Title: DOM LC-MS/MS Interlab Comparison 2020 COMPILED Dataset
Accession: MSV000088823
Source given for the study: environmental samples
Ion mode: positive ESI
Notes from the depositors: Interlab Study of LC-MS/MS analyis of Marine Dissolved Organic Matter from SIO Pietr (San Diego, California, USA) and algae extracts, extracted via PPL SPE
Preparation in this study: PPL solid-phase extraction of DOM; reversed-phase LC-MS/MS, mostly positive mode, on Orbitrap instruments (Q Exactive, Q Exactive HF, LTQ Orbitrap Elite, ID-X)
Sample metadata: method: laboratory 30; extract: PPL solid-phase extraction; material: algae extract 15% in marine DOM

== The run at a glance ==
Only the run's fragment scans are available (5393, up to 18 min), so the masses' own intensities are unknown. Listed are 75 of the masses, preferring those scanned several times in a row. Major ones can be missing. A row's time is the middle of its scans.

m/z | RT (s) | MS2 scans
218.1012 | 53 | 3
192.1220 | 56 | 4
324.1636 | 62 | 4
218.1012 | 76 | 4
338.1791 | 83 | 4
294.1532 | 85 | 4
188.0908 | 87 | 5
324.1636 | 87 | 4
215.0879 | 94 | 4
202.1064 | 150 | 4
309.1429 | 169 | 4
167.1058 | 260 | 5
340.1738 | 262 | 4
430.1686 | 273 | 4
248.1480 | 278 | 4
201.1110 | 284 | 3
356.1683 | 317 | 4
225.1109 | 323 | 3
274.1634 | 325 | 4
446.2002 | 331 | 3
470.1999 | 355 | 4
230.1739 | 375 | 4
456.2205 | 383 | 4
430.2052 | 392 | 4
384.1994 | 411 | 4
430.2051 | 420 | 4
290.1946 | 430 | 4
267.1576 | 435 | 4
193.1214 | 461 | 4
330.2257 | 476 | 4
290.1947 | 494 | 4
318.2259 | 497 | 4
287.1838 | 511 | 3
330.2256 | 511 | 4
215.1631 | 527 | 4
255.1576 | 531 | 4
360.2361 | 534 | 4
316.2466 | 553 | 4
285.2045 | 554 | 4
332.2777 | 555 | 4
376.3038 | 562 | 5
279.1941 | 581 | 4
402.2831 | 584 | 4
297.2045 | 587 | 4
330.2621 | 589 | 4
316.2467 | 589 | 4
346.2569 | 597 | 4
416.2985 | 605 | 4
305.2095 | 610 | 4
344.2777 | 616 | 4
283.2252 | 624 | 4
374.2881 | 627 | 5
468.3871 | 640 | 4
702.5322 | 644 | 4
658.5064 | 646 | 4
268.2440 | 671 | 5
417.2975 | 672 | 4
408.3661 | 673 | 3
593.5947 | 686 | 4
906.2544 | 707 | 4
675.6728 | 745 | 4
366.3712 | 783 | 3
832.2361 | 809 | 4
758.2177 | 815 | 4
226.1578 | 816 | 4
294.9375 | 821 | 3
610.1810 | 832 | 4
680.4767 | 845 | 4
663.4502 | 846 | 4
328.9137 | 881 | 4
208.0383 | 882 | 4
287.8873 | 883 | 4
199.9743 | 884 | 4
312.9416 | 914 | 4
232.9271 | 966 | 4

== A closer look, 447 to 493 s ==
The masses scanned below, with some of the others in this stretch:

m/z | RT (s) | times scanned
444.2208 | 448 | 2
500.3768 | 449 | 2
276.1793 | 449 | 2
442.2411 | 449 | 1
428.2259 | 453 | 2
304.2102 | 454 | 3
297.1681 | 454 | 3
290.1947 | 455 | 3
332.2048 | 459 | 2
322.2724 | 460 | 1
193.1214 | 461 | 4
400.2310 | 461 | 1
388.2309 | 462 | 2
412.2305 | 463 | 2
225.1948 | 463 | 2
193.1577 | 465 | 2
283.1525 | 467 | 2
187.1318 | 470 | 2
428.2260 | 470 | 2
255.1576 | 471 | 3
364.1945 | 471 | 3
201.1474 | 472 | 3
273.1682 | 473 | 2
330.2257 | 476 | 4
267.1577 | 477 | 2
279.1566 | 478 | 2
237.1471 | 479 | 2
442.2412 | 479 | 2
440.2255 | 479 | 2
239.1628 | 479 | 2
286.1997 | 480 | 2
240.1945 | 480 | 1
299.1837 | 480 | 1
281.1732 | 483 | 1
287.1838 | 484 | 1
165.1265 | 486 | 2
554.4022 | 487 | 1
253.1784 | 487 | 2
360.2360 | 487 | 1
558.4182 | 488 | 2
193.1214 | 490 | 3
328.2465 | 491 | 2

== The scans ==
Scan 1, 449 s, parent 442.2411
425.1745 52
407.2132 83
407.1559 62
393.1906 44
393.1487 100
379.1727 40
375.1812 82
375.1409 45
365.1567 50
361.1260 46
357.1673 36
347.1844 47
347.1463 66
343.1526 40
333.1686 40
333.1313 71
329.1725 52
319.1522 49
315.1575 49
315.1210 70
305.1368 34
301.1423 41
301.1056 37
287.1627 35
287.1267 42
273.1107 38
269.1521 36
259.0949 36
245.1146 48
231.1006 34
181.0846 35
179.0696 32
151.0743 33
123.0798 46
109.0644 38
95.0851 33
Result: Likely formula C22H32O8 ([M+NH4]+, ion C22H36NO8+).

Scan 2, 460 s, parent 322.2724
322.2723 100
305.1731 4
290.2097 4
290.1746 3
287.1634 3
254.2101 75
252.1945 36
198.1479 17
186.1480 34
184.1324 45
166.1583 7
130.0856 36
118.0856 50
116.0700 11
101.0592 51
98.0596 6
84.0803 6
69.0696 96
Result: Ion formula C20H36NO2+; adduct and structure open.
Peak assignments: 69.0696 C5H9+; 84.0803 C5H10N+; 98.0596 C5H8NO+; 101.0592 C5H9O2+; 116.0700 C5H10NO2+; 118.0856 C5H12NO2+; 130.0856 C6H12NO2+; 166.1583 C11H20N+; 184.1324 C10H18NO2+; 186.1480 C10H20NO2+; 198.1479 C11H20NO2+; 252.1945 C15H26NO2+; 254.2101 C15H28NO2+; 322.2723 C20H36NO2+ (precursor)

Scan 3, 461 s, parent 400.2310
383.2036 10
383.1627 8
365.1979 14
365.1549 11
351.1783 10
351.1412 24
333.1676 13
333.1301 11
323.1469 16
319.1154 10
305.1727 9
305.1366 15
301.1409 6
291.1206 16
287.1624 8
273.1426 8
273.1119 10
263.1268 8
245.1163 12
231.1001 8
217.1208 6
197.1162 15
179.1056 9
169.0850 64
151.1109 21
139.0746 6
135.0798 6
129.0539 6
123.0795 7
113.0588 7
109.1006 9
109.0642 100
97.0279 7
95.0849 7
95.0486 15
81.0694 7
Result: Likely formula C20H30O7 ([M+NH4]+, ion C20H34NO7+).
Peak assignments: 81.0694 C6H9+; 95.0486 C6H7O+; 95.0849 C7H11+; 97.0279 C5H5O2+; 109.0642 C7H9O+; 109.1006 C8H13+; 113.0588 C6H9O2+; 123.0795 C8H11O+; 129.0539 C6H9O3+; 135.0798 C9H11O+; 139.0746 C8H11O2+; 151.1109 C10H15O+; 169.0850 C9H13O3+; 179.1056 C11H15O2+; 197.1162 C11H17O3+; 217.1208 C14H17O2+; 287.1624 C18H23O3+; 301.1409 C18H21O4+; 305.1366 C17H21O5+; 305.1727 C18H25O4+; 323.1469 C17H23O6+; 333.1676 C19H25O5+; 351.1783 C19H27O6+; 383.2036 C20H31O7+

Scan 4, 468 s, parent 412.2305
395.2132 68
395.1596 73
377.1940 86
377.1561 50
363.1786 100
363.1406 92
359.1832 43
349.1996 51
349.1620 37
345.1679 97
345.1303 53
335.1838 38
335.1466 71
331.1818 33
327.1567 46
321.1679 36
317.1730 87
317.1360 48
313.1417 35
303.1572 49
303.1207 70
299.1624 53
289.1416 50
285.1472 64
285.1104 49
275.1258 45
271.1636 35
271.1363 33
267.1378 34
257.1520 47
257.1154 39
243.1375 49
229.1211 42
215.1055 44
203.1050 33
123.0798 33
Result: Likely formula C21H30O7 ([M+NH4]+, ion C21H34NO7+).
Peak assignments: 123.0798 C8H11O+; 203.1050 C13H15O2+; 215.1055 C14H15O2+; 285.1472 C18H21O3+; 299.1624 C19H23O3+; 303.1572 C18H23O4+; 313.1417 C19H21O4+; 317.1360 C18H21O5+; 317.1730 C19H25O4+; 321.1679 C18H25O5+; 327.1567 C20H23O4+; 335.1466 C18H23O6+; 335.1838 C19H27O5+; 345.1679 C20H25O5+; 349.1620 C19H25O6+; 349.1996 C20H29O5+; 359.1832 C21H27O5+; 363.1786 C20H27O6+; 377.1940 C21H29O6+

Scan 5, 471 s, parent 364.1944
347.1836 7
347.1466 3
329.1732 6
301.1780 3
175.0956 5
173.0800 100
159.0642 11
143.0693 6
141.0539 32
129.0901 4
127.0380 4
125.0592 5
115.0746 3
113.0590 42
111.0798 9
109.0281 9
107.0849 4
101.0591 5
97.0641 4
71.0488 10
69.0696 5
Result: Likely formula C16H26O8 ([M+NH4]+, ion C16H30NO8+).
Peak assignments: 69.0696 C5H9+; 71.0488 C4H7O+; 97.0641 C6H9O+; 101.0591 C5H9O2+; 109.0281 C6H5O2+; 111.0798 C7H11O+; 113.0590 C6H9O2+; 125.0592 C7H9O2+; 127.0380 C6H7O3+; 141.0539 C7H9O3+; 143.0693 C7H11O3+; 159.0642 C7H11O4+; 173.0800 C8H13O4+; 175.0956 C8H15O4+

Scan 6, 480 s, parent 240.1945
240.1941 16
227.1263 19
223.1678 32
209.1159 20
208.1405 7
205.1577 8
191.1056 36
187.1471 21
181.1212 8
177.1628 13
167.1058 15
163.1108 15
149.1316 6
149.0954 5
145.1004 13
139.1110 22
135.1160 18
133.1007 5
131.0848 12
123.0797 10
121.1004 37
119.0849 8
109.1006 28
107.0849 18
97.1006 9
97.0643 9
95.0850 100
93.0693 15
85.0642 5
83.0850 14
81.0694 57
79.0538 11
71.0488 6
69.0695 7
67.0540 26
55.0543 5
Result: Ion formula C14H26NO2+; adduct and structure open.
Peak assignments: 55.0543 C4H7+; 67.0540 C5H7+; 69.0695 C5H9+; 71.0488 C4H7O+; 79.0538 C6H7+; 81.0694 C6H9+; 83.0850 C6H11+; 85.0642 C5H9O+; 93.0693 C7H9+; 95.0850 C7H11+; 97.0643 C6H9O+; 97.1006 C7H13+; 107.0849 C8H11+; 109.1006 C8H13+; 119.0849 C9H11+; 121.1004 C9H13+; 123.0797 C8H11O+; 131.0848 C10H11+; 135.1160 C10H15+; 139.1110 C9H15O+; 145.1004 C11H13+; 149.1316 C11H17+; 163.1108 C11H15O+; 167.1058 C10H15O2+; 177.1628 C13H21+; 181.1212 C11H17O2+; 187.1471 C14H19+; 205.1577 C14H21O+; 223.1678 C14H23O2+; 240.1941 C14H26NO2+ (precursor)

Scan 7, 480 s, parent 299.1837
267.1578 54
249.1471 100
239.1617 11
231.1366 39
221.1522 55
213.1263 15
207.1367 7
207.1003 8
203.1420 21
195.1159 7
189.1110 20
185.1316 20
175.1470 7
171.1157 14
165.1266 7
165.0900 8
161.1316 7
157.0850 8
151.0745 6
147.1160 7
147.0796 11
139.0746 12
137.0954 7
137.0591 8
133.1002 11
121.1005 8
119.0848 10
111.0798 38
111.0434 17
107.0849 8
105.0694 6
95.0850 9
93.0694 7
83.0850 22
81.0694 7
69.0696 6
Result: Likely formula C16H26O5 ([M+H]+, ion C16H27O5+).
Peak assignments: 69.0696 C5H9+; 81.0694 C6H9+; 83.0850 C6H11+; 93.0694 C7H9+; 95.0850 C7H11+; 105.0694 C8H9+; 107.0849 C8H11+; 111.0434 C6H7O2+; 111.0798 C7H11O+; 119.0848 C9H11+; 121.1005 C9H13+; 133.1002 C10H13+; 137.0591 C8H9O2+; 137.0954 C9H13O+; 139.0746 C8H11O2+; 147.0796 C10H11O+; 147.1160 C11H15+; 151.0745 C9H11O2+; 157.0850 C8H13O3+; 161.1316 C12H17+; 165.0900 C10H13O2+; 165.1266 C11H17O+; 171.1157 C13H15+; 175.1470 C13H19+; 185.1316 C14H17+; 189.1110 C9H17O4+; 195.1159 C15H15+; 203.1420 C14H19O+; 207.1367 C13H19O2+; 213.1263 C15H17O+; 221.1522 C14H21O2+; 231.1366 C15H19O2+; 249.1471 C15H21O3+; 267.1578 C15H23O4+

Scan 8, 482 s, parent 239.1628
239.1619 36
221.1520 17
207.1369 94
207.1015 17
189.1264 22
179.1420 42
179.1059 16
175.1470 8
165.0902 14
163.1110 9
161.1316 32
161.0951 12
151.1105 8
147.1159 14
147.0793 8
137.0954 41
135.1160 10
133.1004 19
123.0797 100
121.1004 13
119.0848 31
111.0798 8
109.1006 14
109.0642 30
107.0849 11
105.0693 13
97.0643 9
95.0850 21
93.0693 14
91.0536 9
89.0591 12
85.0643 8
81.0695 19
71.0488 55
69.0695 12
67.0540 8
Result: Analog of Methyl jasmonate (CCC=CCC1C(=O)CCC1CC(=O)OC); mass difference +14.0157, +CH2. 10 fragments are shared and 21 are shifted. Formula C14H22O3, [M+H]+. The scaffold is a hypothesis.
Peak assignments: 67.0540 C5H7+; 69.0695 C5H9+; 71.0488 C4H7O+; 81.0695 C6H9+; 85.0643 C5H9O+; 91.0536 C7H7+; 93.0693 C7H9+; 95.0850 C7H11+; 97.0643 C6H9O+; 105.0693 C8H9+; 107.0849 C8H11+; 109.0642 C7H9O+; 109.1006 C8H13+; 111.0798 C7H11O+; 119.0848 C9H11+; 121.1004 C9H13+; 123.0797 C8H11O+; 133.1004 C10H13+; 135.1160 C10H15+; 137.0954 C9H13O+; 147.1159 C11H15+; 151.1105 C10H15O+; 161.1316 C12H17+; 163.1110 C11H15O+; 165.0902 C10H13O2+; 175.1470 C13H19+; 179.1059 C11H15O2+; 179.1420 C12H19O+; 189.1264 C13H17O+; 207.1369 C13H19O2+; 221.1520 C14H21O2+; 239.1619 C14H23O3+ (precursor)

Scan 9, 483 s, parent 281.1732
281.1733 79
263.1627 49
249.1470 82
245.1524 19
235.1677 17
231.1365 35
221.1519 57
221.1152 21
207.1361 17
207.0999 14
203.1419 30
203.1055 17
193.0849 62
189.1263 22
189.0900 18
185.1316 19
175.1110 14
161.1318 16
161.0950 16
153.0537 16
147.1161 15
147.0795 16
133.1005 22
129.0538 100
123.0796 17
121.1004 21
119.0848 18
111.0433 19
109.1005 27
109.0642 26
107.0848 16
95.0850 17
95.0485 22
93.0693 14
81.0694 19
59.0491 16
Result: Elutes with scan 7, and the two masses fit one molecule, C16H26O5, as [M+H]+ there and [M+H-H2O]+ here. The ion is then C16H25O4+.
Peak assignments: 59.0491 C3H7O+; 81.0694 C6H9+; 93.0693 C7H9+; 95.0485 C6H7O+; 95.0850 C7H11+; 107.0848 C8H11+; 109.0642 C7H9O+; 109.1005 C8H13+; 111.0433 C6H7O2+; 119.0848 C9H11+; 121.1004 C9H13+; 123.0796 C8H11O+; 129.0538 C6H9O3+; 133.1005 C10H13+; 147.0795 C10H11O+; 147.1161 C11H15+; 153.0537 C8H9O3+; 161.0950 C11H13O+; 161.1318 C12H17+; 175.1110 C12H15O+; 185.1316 C14H17+; 189.1263 C13H17O+; 193.0849 C11H13O3+; 203.1055 C13H15O2+; 203.1419 C14H19O+; 207.0999 C12H15O3+; 207.1361 C13H19O2+; 221.1152 C13H17O3+; 221.1519 C14H21O2+; 231.1365 C15H19O2+; 235.1677 C15H23O2+; 245.1524 C16H21O2+; 249.1470 C15H21O3+; 263.1627 C16H23O3+; 281.1733 C16H25O4+ (precursor)

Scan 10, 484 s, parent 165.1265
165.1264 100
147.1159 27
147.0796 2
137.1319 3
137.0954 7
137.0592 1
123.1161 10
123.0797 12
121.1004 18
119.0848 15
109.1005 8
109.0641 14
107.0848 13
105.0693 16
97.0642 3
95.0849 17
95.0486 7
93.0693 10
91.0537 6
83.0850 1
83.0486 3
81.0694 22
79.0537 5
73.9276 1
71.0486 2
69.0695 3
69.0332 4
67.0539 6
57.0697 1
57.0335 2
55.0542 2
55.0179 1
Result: Ion formula C11H17O+; adduct and structure open. Likely class: Organooxygen compounds.
Peak assignments: 55.0542 C4H7+; 57.0335 C3H5O+; 57.0697 C4H9+; 67.0539 C5H7+; 69.0332 C4H5O+; 69.0695 C5H9+; 71.0486 C4H7O+; 79.0537 C6H7+; 81.0694 C6H9+; 83.0486 C5H7O+; 83.0850 C6H11+; 91.0537 C7H7+; 93.0693 C7H9+; 95.0486 C6H7O+; 95.0849 C7H11+; 97.0642 C6H9O+; 105.0693 C8H9+; 107.0848 C8H11+; 109.0641 C7H9O+; 109.1005 C8H13+; 119.0848 C9H11+; 121.1004 C9H13+; 123.0797 C8H11O+; 123.1161 C9H15+; 137.0954 C9H13O+; 137.1319 C10H17+; 147.1159 C11H15+; 165.1264 C11H17O+ (precursor)

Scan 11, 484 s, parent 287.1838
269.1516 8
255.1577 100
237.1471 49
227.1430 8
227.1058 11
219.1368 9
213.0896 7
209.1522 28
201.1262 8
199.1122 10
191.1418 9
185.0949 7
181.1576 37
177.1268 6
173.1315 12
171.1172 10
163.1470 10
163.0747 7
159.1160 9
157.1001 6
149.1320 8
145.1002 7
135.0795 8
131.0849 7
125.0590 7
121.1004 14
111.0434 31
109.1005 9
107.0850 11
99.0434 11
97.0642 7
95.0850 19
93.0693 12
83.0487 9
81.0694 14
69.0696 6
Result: Likely formula C15H26O5 ([M+H]+, ion C15H27O5+).
Peak assignments: 69.0696 C5H9+; 81.0694 C6H9+; 83.0487 C5H7O+; 93.0693 C7H9+; 95.0850 C7H11+; 97.0642 C6H9O+; 99.0434 C5H7O2+; 107.0850 C8H11+; 109.1005 C8H13+; 111.0434 C6H7O2+; 121.1004 C9H13+; 125.0590 C7H9O2+; 131.0849 C10H11+; 135.0795 C9H11O+; 145.1002 C11H13+; 149.1320 C11H17+; 157.1001 C12H13+; 159.1160 C12H15+; 163.1470 C12H19+; 173.1315 C13H17+; 177.1268 C12H17O+; 181.1576 C12H21O+; 185.0949 C13H13O+; 191.1418 C13H19O+; 201.1262 C14H17O+; 209.1522 C13H21O2+; 219.1368 C14H19O2+; 237.1471 C14H21O3+; 255.1577 C14H23O4+
Candidates for C15H26O5 [M+H]+, with the chance of each: COC(=O)CCC(=O)CCCCCCCCCC(=O)O (in silico) 6%; 4-oxopentadecanedioic acid, O=C(O)CCCCCCCCCCC(=O)CCC(=O)O 4%; not listed 90%

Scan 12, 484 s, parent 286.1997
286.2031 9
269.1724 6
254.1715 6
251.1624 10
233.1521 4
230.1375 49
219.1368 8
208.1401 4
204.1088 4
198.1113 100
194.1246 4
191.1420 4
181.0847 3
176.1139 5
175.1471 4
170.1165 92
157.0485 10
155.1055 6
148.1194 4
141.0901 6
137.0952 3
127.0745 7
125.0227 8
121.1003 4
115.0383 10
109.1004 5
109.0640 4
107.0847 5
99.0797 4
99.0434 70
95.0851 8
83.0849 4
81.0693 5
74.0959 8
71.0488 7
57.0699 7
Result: Ion formula C15H28NO4+; adduct and structure open.
Peak assignments: 57.0699 C4H9+; 71.0488 C4H7O+; 74.0959 C4H12N+; 81.0693 C6H9+; 83.0849 C6H11+; 95.0851 C7H11+; 99.0434 C5H7O2+; 107.0847 C8H11+; 109.1004 C8H13+; 115.0383 C5H7O3+; 125.0227 C6H5O3+; 127.0745 C7H11O2+; 141.0901 C8H13O2+; 155.1055 C9H15O2+; 157.0485 C7H9O4+; 170.1165 C9H16NO2+; 175.1471 C13H19+; 191.1420 C13H19O+; 198.1113 C10H16NO3+; 219.1368 C14H19O2+; 230.1375 C11H20NO4+; 251.1624 C15H23O3+; 269.1724 C15H25O4+; 286.2031 C15H28NO4+ (precursor)

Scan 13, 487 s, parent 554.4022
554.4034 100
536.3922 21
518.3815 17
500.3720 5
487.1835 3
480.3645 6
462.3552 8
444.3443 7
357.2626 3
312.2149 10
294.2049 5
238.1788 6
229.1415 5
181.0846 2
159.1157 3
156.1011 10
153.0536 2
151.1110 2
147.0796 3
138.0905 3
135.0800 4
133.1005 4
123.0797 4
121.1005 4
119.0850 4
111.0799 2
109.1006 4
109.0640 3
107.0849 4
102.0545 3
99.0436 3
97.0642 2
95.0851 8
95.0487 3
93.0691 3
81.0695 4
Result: Likely formula C31H55NO7 ([M+H]+, ion C31H56NO7+).
Peak assignments: 81.0695 C6H9+; 93.0691 C7H9+; 95.0487 C6H7O+; 95.0851 C7H11+; 97.0642 C6H9O+; 99.0436 C5H7O2+; 102.0545 C4H8NO2+; 107.0849 C8H11+; 109.0640 C7H9O+; 109.1006 C8H13+; 111.0799 C7H11O+; 119.0850 C9H11+; 121.1005 C9H13+; 123.0797 C8H11O+; 133.1005 C10H13+; 135.0800 C9H11O+; 138.0905 C8H12NO+; 147.0796 C10H11O+; 151.1110 C10H15O+; 153.0536 C8H9O3+; 156.1011 C8H14NO2+; 159.1157 C12H15+; 181.0846 C10H13O3+; 229.1415 C12H21O4+; 238.1788 C14H24NO2+; 294.2049 C17H28NO3+; 312.2149 C17H30NO4+; 357.2626 C20H37O5+; 444.3443 C28H46NO3+; 462.3552 C28H48NO4+; 480.3645 C28H50NO5+; 500.3720 C31H50NO4+; 518.3815 C31H52NO5+; 536.3922 C31H54NO6+; 554.4034 C31H56NO7+ (precursor)

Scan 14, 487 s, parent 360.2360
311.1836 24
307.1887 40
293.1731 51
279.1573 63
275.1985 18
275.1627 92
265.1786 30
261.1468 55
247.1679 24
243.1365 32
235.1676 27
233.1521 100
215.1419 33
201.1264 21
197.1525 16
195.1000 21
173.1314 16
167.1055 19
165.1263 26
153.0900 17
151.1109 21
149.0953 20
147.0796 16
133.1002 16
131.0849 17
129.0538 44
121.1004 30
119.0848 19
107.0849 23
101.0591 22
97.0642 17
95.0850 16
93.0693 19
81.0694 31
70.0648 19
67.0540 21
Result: Likely formula C18H30O6 ([M+NH4]+, ion C18H34NO6+).
Peak assignments: 67.0540 C5H7+; 81.0694 C6H9+; 93.0693 C7H9+; 95.0850 C7H11+; 97.0642 C6H9O+; 101.0591 C5H9O2+; 107.0849 C8H11+; 119.0848 C9H11+; 121.1004 C9H13+; 129.0538 C6H9O3+; 131.0849 C10H11+; 133.1002 C10H13+; 147.0796 C10H11O+; 149.0953 C10H13O+; 151.1109 C10H15O+; 153.0900 C9H13O2+; 165.1263 C11H17O+; 167.1055 C10H15O2+; 173.1314 C13H17+; 195.1000 C11H15O3+; 197.1525 C12H21O2+; 215.1419 C15H19O+; 233.1521 C15H21O2+; 235.1676 C15H23O2+; 243.1365 C16H19O2+; 247.1679 C16H23O2+; 261.1468 C16H21O3+; 265.1786 C16H25O3+; 275.1627 C17H23O3+; 279.1573 C16H23O4+; 293.1731 C17H25O4+; 307.1887 C18H27O4+; 311.1836 C17H27O5+

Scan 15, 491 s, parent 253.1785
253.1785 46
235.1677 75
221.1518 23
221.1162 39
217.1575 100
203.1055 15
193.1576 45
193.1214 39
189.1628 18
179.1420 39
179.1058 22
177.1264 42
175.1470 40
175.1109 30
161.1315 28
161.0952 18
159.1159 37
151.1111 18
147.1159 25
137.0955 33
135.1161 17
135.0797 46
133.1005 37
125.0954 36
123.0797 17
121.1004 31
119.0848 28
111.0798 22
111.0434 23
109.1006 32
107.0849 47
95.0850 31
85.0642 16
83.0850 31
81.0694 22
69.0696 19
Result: Ion formula C15H25O3+; adduct and structure open.
Peak assignments: 69.0696 C5H9+; 81.0694 C6H9+; 83.0850 C6H11+; 85.0642 C5H9O+; 95.0850 C7H11+; 107.0849 C8H11+; 109.1006 C8H13+; 111.0434 C6H7O2+; 111.0798 C7H11O+; 119.0848 C9H11+; 121.1004 C9H13+; 123.0797 C8H11O+; 125.0954 C8H13O+; 133.1005 C10H13+; 135.0797 C9H11O+; 135.1161 C10H15+; 137.0955 C9H13O+; 147.1159 C11H15+; 151.1111 C10H15O+; 159.1159 C12H15+; 161.1315 C12H17+; 175.1109 C12H15O+; 175.1470 C13H19+; 177.1264 C12H17O+; 179.1058 C11H15O2+; 179.1420 C12H19O+; 189.1628 C14H21+; 193.1214 C12H17O2+; 193.1576 C13H21O+; 217.1575 C15H21O+; 221.1518 C14H21O2+; 235.1677 C15H23O2+; 253.1785 C15H25O3+ (precursor)

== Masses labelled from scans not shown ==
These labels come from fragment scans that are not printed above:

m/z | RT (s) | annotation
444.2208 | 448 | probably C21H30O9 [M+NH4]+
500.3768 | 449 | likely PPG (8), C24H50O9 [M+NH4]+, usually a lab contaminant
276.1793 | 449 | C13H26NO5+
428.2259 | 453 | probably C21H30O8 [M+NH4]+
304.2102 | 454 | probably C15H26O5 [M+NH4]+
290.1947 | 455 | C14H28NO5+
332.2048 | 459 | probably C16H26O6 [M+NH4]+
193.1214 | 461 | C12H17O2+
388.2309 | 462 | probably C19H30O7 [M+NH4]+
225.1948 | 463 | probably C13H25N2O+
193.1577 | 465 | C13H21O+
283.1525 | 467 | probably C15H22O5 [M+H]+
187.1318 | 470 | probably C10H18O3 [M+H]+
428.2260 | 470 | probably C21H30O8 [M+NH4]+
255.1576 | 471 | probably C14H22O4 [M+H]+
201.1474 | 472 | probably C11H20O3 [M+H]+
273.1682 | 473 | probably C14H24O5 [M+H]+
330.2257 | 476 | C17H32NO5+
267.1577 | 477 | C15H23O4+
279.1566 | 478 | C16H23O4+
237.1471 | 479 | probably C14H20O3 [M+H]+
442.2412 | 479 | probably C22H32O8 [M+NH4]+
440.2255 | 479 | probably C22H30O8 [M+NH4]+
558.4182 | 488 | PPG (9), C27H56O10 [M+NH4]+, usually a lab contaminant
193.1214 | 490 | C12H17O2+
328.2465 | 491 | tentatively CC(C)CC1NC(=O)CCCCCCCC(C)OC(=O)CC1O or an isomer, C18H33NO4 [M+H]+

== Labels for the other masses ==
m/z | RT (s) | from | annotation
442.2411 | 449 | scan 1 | probably C22H32O8 [M+NH4]+
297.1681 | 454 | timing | probably [M+H-H2O]+ of the molecule that gives 332.2048 (C16H26O6)
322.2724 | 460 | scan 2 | C20H36NO2+
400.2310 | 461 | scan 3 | probably C20H30O7 [M+NH4]+
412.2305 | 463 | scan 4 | probably C21H30O7 [M+NH4]+
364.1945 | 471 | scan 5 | probably C16H26O8 [M+NH4]+
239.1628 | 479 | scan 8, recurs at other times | probably C14H22O3 [M+H]+ (perhaps background, or a peak's tail)
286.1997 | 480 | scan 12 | C15H28NO4+
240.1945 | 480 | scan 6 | C14H26NO2+
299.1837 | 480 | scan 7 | probably C16H26O5 [M+H]+
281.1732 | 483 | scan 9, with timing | probably [M+H-H2O]+ of the molecule that gives 299.1837 (C16H26O5)
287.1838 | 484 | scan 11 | probably C15H26O5 [M+H]+
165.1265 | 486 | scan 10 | C11H17O+
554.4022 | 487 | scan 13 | probably C31H55NO7 [M+H]+
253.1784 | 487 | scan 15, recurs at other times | C15H25O3+ (perhaps background, or a peak's tail)
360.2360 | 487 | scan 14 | probably C18H30O6 [M+NH4]+

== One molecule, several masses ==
- At 459 s, 2 masses probably come from one molecule, C16H26O6: 332.2048 [M+NH4]+ and 297.1681 [M+H-H2O]+.
- At 480 s, 2 masses probably come from one molecule, C16H26O5: 299.1837 [M+H]+ and 281.1732 [M+H-H2O]+.